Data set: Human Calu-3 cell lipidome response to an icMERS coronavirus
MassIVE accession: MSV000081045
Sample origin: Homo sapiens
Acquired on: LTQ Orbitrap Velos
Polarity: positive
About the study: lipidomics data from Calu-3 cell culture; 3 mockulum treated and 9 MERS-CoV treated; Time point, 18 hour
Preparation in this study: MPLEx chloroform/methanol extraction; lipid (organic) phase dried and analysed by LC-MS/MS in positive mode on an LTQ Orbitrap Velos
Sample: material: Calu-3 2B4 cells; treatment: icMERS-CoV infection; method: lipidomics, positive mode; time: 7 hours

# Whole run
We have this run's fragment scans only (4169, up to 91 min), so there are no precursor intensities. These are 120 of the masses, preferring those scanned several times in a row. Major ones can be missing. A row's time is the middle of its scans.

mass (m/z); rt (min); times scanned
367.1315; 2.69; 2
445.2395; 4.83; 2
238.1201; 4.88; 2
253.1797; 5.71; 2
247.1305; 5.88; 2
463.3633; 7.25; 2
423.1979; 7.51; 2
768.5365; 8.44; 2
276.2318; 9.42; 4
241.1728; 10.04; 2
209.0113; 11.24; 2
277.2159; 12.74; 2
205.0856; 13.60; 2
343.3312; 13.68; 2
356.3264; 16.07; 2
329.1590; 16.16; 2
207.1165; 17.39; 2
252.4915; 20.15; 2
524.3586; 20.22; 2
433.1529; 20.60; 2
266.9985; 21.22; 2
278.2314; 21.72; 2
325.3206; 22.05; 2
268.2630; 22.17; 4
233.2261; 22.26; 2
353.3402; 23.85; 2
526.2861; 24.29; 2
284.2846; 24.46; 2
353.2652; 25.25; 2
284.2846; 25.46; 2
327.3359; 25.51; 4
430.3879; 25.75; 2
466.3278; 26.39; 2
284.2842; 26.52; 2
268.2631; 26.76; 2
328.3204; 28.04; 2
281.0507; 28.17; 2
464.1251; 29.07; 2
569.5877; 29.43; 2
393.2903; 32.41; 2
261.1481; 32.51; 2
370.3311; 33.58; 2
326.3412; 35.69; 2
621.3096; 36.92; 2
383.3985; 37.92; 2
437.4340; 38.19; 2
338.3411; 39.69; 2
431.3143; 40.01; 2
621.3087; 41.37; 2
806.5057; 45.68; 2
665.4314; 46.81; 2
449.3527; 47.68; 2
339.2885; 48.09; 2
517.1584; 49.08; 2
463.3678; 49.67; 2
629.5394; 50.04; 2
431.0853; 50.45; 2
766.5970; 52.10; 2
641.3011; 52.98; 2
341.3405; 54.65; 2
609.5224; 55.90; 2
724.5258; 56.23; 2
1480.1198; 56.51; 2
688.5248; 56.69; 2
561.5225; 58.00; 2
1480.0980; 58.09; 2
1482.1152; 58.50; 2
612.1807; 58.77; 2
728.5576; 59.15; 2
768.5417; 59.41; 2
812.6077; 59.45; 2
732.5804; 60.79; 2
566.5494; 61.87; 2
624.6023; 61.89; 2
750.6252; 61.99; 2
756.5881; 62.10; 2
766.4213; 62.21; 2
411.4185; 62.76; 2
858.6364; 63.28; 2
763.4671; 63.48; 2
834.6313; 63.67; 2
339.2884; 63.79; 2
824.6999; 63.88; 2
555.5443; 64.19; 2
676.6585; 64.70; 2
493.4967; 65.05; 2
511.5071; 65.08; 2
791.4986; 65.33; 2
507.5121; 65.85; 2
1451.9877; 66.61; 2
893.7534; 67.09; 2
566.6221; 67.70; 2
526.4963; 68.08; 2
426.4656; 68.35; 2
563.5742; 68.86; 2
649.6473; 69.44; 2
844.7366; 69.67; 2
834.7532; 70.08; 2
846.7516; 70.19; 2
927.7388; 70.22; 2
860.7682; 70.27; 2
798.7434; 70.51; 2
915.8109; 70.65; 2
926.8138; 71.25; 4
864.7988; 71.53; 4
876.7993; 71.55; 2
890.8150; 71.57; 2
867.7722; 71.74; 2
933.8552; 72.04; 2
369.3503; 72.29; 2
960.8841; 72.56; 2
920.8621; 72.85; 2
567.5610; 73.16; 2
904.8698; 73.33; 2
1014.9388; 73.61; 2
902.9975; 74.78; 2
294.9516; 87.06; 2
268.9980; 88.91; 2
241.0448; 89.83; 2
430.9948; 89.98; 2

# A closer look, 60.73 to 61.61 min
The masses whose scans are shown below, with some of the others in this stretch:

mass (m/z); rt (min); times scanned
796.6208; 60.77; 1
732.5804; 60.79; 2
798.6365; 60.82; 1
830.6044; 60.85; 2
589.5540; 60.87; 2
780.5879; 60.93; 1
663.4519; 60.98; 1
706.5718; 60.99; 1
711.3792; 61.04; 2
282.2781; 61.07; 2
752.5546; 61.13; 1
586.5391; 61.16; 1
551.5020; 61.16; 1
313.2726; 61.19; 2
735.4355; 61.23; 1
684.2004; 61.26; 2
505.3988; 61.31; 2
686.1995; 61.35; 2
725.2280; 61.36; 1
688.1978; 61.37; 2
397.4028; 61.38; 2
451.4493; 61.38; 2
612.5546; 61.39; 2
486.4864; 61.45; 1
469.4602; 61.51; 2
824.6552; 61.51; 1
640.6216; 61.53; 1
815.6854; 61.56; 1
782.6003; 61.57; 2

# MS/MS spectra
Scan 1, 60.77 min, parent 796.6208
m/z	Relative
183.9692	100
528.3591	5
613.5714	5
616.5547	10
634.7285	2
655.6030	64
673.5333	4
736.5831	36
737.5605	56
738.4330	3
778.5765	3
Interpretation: Tentative composition C46H87NO7P+. Much of the strong signal is not assigned to this ion.

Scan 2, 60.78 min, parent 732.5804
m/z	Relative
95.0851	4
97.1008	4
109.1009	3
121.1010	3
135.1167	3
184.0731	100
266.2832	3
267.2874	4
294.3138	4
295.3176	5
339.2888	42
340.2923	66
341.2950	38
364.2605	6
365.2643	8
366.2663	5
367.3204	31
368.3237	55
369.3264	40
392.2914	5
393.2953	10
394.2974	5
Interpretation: Tentative composition C41H81NO7P+. The selected precursor is its M+2 isotope peak. Confidence 0.61.

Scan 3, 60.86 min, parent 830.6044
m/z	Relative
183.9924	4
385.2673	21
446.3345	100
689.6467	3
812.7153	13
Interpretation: Ion formula C49H85NO7P+; adduct and structure open. This scan alone may not settle the call.

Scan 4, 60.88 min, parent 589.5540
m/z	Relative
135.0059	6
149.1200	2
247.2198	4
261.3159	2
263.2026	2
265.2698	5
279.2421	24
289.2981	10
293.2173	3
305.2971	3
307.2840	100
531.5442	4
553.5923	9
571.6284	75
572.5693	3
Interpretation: Ion formula C39H73O3+; adduct and structure open. This scan alone may not settle the call. Much of the strong signal is not assigned to this ion.

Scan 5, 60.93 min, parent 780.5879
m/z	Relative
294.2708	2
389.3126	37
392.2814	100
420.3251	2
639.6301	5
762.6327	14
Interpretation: Ion formula C45H83NO7P+; adduct and structure open. Confidence 0.93. Likely class: Glycerophospholipids. This scan alone may not settle the call.

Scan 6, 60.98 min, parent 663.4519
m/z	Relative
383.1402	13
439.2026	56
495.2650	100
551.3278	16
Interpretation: [M+H]+ of C42H63O4P; probably Tris(2,4-di-tert-butylphenyl)phosphate, CC(C)(C)c1ccc(OP(=O)(Oc2ccc(C(C)(C)C)cc2C(C)(C)C)Oc2ccc(C(C)(C)C)cc2C(C)(C)C)c(C(C)(C)C)c1 or a near isomer. Confidence 0.83.
Peak assignments: 551.3278 C34H48O4P+; 495.2650 C30H40O4P+; 439.2026 C26H32O4P+; 383.1402 C22H24O4P+
Possible structures for C42H63O4P [M+H]+ (probability): 43% Tris(2,4-di-tert-butylphenyl)phosphate, CC(C)(C)c1ccc(OP(=O)(Oc2ccc(C(C)(C)C)cc2C(C)(C)C)Oc2ccc(C(C)(C)C)cc2C(C)(C)C)c(C(C)(C)C)c1; 3% tris(3,5-ditert-butylphenyl) phosphate, CC(C)(C)c1cc(OP(=O)(Oc2cc(C(C)(C)C)cc(C(C)(C)C)c2)Oc2cc(C(C)(C)C)cc(C(C)(C)C)c2)cc(C(C)(C)C)c1; 54% none of these

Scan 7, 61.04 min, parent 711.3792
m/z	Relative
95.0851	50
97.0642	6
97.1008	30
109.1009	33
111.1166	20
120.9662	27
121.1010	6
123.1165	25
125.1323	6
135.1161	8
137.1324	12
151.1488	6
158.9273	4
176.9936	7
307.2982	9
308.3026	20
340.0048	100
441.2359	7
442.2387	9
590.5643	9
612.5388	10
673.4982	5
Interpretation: By mass alone: 137.1324 C10H17+, 135.1161 C10H15+, 125.1323 C9H17+, 123.1165 C9H15+, 121.1010 C9H13+, 111.1166 C8H15+, 109.1009 C8H13+, 97.1008 C7H13+, 95.0851 C7H11+.

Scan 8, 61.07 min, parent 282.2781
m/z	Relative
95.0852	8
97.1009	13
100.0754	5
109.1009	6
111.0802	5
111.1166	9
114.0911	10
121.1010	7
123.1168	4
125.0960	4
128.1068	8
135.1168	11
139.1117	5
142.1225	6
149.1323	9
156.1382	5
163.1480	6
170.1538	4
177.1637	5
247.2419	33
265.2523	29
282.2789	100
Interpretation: Tentatively the lipid FA 18:1 amide (C18H35NO, [M+H]+). Confidence 0.61.
Peak assignments: 282.2789 precursor; 265.2523 C18H33O+ (loss of NH3); 247.2419 C18H31+ (loss of H2O + NH3); 170.1538 C10H20NO+; 156.1382 C9H18NO+; 149.1323 C11H17+; 142.1225 C8H16NO+; 139.1117 C9H15O+; 135.1168 C10H15+; 128.1068 C7H14NO+; 125.0960 C8H13O+; 123.1168 C9H15+; 121.1010 C9H13+; 114.0911 C6H12NO+; 111.1166 C8H15+; 111.0802 C7H11O+; 109.1009 C8H13+; 100.0754 C5H10NO+; 97.1009 C7H13+; 95.0852 C7H11+

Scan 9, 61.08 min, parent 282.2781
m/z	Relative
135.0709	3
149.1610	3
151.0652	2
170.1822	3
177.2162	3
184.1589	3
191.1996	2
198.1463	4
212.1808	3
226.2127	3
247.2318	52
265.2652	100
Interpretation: Tentative composition C18H36NO+. Much of the strong signal is not assigned to this ion.

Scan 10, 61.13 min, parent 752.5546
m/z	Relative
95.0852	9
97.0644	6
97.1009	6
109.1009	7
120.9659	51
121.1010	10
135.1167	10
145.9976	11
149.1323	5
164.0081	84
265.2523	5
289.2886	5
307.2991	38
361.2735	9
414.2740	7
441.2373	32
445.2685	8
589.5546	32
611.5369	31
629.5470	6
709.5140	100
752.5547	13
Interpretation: Tentatively the lipid PE O-36:2 (C41H80NO7P, [M+Na]+). This ion alone may not settle the call. Confidence 0.68.
Peak assignments: 752.5547 precursor; 709.5140 C39H75NaO7P+ (loss of C2H5N); 629.5470 C39H74NaO4+; 611.5369 C39H72NaO3+; 441.2373 C21H39NaO6P+; 361.2735 C23H37O3+; 307.2991 C21H39O+; 289.2886 C21H37+; 265.2523 C18H33O+; 164.0081 C2H8NNaO4P+; 149.1323 C11H17+; 145.9976 C2H6NNaO3P+; 135.1167 C10H15+; 121.1010 C9H13+; 109.1009 C8H13+; 97.1009 C7H13+; 97.0644 C6H9O+; 95.0852 C7H11+

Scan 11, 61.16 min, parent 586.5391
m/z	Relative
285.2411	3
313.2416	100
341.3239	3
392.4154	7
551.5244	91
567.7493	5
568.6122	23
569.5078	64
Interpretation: Ion formula C35H72NO5+; adduct and structure open. This scan alone may not settle the call.

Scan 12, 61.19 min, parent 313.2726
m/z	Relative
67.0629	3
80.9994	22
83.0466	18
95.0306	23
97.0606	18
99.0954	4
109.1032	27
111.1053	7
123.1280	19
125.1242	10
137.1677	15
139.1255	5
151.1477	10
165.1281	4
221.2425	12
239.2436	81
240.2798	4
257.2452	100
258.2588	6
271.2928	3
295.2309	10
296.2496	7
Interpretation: Tentative composition C19H37O3+. This scan alone may not settle the call.

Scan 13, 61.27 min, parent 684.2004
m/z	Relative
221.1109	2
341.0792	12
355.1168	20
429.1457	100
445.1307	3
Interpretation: Likely siloxane background ion. This scan alone may not settle the call. Confidence 0.93.

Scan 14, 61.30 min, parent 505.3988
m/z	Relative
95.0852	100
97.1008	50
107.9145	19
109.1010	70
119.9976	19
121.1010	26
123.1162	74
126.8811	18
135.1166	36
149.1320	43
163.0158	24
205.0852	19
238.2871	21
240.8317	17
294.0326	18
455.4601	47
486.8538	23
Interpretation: By mass alone: 149.1320 C11H17+, 135.1166 C10H15+, 123.1162 C9H15+, 121.1010 C9H13+, 109.1010 C8H13+, 97.1008 C7H13+, 95.0852 C7H11+. Ranked ion formulas (unconfirmed): C30H53N2O4+, score 0.49; C28H58O5P+, score 0.08.

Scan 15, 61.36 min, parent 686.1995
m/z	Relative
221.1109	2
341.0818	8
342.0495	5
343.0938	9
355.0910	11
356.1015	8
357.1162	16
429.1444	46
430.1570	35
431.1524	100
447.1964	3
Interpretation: Likely siloxane background ion. This scan alone may not settle the call. Confidence 0.93.

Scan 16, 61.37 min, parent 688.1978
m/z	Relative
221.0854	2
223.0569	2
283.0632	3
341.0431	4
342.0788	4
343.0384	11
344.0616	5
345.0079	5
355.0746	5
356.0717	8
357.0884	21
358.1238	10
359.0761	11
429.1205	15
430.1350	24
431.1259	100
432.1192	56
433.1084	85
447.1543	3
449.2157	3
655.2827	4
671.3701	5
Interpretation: Ranked ion formulas (unconfirmed): C34H35NNaO13+, score 0.11.

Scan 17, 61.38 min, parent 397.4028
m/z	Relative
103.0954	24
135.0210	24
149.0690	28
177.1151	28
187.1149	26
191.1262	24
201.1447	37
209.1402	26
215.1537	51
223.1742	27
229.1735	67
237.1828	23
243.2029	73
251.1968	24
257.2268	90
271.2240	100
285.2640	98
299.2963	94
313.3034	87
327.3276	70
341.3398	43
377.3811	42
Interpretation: Tentative composition C26H53O2+. Much of the strong signal is not assigned to this ion.

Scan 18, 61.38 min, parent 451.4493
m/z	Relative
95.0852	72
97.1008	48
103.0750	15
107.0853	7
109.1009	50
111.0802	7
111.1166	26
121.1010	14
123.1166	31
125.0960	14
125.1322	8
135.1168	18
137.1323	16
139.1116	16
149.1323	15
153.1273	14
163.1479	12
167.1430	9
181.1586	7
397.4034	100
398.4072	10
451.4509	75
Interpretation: Ranked ion formulas (unconfirmed): C30H59O2+, score 0.85. Assuming C30H59O2+: fragment formulas: 397.4034 C26H53O2+, 181.1586 C12H21O+, 167.1430 C11H19O+, 163.1479 C12H19+, 153.1273 C10H17O+, 149.1323 C11H17+, 139.1116 C9H15O+, 137.1323 C10H17+, 135.1168 C10H15+, 125.1322 C9H17+, 125.0960 C8H13O+, 123.1166 C9H15+, 121.1010 C9H13+, 111.1166 C8H15+, 111.0802 C7H11O+, 109.1009 C8H13+, 107.0853 C8H11+, 103.0750 C5H11O2+, 97.1008 C7H13+, 95.0852 C7H11+.

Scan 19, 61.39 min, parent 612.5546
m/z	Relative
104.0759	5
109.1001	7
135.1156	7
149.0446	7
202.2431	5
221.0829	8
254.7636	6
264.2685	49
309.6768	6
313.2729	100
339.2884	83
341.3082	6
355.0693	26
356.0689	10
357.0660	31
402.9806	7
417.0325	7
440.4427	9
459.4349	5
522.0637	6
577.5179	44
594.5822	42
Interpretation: Tentative composition C37H74NO5+. Confidence 0.84. Likely class: Glycerolipids. This scan alone may not settle the call.
Peak assignments: 577.5179 C37H69O4+ (loss of H2O + NH3); 339.2884 C21H39O3+; 313.2729 C19H37O3+; 264.2685 C18H34N+; 149.0446 C5H9O5+; 109.1001 C8H13+

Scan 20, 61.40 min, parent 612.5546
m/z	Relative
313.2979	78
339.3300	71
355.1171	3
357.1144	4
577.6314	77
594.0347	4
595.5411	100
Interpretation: Tentative composition C37H74NO5+. Much of the strong signal is not assigned to this ion.

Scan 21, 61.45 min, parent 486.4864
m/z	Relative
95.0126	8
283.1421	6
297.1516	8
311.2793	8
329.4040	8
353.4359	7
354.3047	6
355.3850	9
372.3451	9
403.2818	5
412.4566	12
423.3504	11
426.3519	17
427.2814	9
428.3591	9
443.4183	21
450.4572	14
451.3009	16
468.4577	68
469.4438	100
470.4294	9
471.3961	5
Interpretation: Tentative composition C30H64NO3+. This scan alone may not settle the call.

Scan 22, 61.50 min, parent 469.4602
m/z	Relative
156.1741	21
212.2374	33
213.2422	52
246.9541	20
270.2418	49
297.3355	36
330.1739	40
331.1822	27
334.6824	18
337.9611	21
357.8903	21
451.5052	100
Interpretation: Tentative composition C30H61O3+. This ion alone may not settle the call.

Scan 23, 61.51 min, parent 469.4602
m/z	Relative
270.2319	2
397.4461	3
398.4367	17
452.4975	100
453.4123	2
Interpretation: Tentative composition C30H61O3+. This ion alone may not settle the call. Much of the strong signal is not assigned to this ion.

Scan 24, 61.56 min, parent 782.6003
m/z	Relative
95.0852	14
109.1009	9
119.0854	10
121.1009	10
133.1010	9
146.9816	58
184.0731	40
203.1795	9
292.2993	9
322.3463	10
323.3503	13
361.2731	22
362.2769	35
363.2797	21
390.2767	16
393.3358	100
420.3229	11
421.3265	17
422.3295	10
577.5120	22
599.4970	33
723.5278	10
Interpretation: Tentative composition C45H85NO7P+. This scan alone may not settle the call. Confidence 0.77.
Peak assignments: 723.5278 C42H76O7P+ (loss of C3H9N); 420.3229 C22H47NO4P+; 393.3358 C25H45O3+; 361.2731 C23H37O3+; 322.3463 C22H44N+; 292.2993 C20H38N+; 203.1795 C15H23+; 184.0731 C5H15NO4P+; 133.1010 C10H13+; 121.1009 C9H13+; 119.0854 C9H11+; 109.1009 C8H13+; 95.0852 C7H11+

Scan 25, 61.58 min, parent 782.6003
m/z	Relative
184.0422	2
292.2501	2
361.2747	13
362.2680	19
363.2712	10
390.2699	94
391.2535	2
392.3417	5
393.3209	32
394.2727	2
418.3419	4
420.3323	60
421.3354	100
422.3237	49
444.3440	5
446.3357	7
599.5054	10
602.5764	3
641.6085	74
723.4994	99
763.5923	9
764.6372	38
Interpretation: Tentative composition C45H85NO7P+. This scan alone may not settle the call.

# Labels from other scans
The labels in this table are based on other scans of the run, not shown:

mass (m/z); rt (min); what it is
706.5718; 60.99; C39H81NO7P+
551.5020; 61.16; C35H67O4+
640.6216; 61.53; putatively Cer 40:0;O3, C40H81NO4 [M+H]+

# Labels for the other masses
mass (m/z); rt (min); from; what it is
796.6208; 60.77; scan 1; tentatively C46H87NO7P+ (the spectrum may be mixed)
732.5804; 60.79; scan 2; perhaps an isotope peak of C41H81NO7P+
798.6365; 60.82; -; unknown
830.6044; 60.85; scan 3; probably C49H85NO7P+
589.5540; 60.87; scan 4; probably C39H73O3+ (the spectrum may be mixed)
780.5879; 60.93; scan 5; probably C45H83NO7P+
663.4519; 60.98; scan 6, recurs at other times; likely Tris(2,4-di-tert-butylphenyl)phosphate or an isomer, C42H63O4P [M+H]+, usually a lab contaminant (perhaps background, or a peak's tail)
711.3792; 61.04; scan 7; unknown
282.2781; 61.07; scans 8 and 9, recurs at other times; tentatively FA 18:1 amide, C18H35NO [M+H]+, usually a lab contaminant (perhaps background, or a peak's tail)
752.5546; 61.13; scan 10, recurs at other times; tentatively PE O-36:2, C41H80NO7P [M+Na]+ (perhaps background, or a peak's tail)
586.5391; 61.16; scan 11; probably C35H72NO5+
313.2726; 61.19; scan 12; tentatively C19H37O3+
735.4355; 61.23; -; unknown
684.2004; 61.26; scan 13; probably a siloxane background ion
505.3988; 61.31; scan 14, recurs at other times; unknown (perhaps background, or a peak's tail)
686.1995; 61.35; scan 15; probably a siloxane background ion
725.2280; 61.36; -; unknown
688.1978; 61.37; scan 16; unknown
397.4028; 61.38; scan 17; tentatively C26H53O2+ (the spectrum may be mixed)
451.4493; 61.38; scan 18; unknown
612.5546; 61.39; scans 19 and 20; tentatively C37H74NO5+
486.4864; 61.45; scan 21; tentatively C30H64NO3+
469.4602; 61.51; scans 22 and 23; tentatively C30H61O3+
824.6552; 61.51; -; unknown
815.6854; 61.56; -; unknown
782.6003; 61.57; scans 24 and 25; tentatively C45H85NO7P+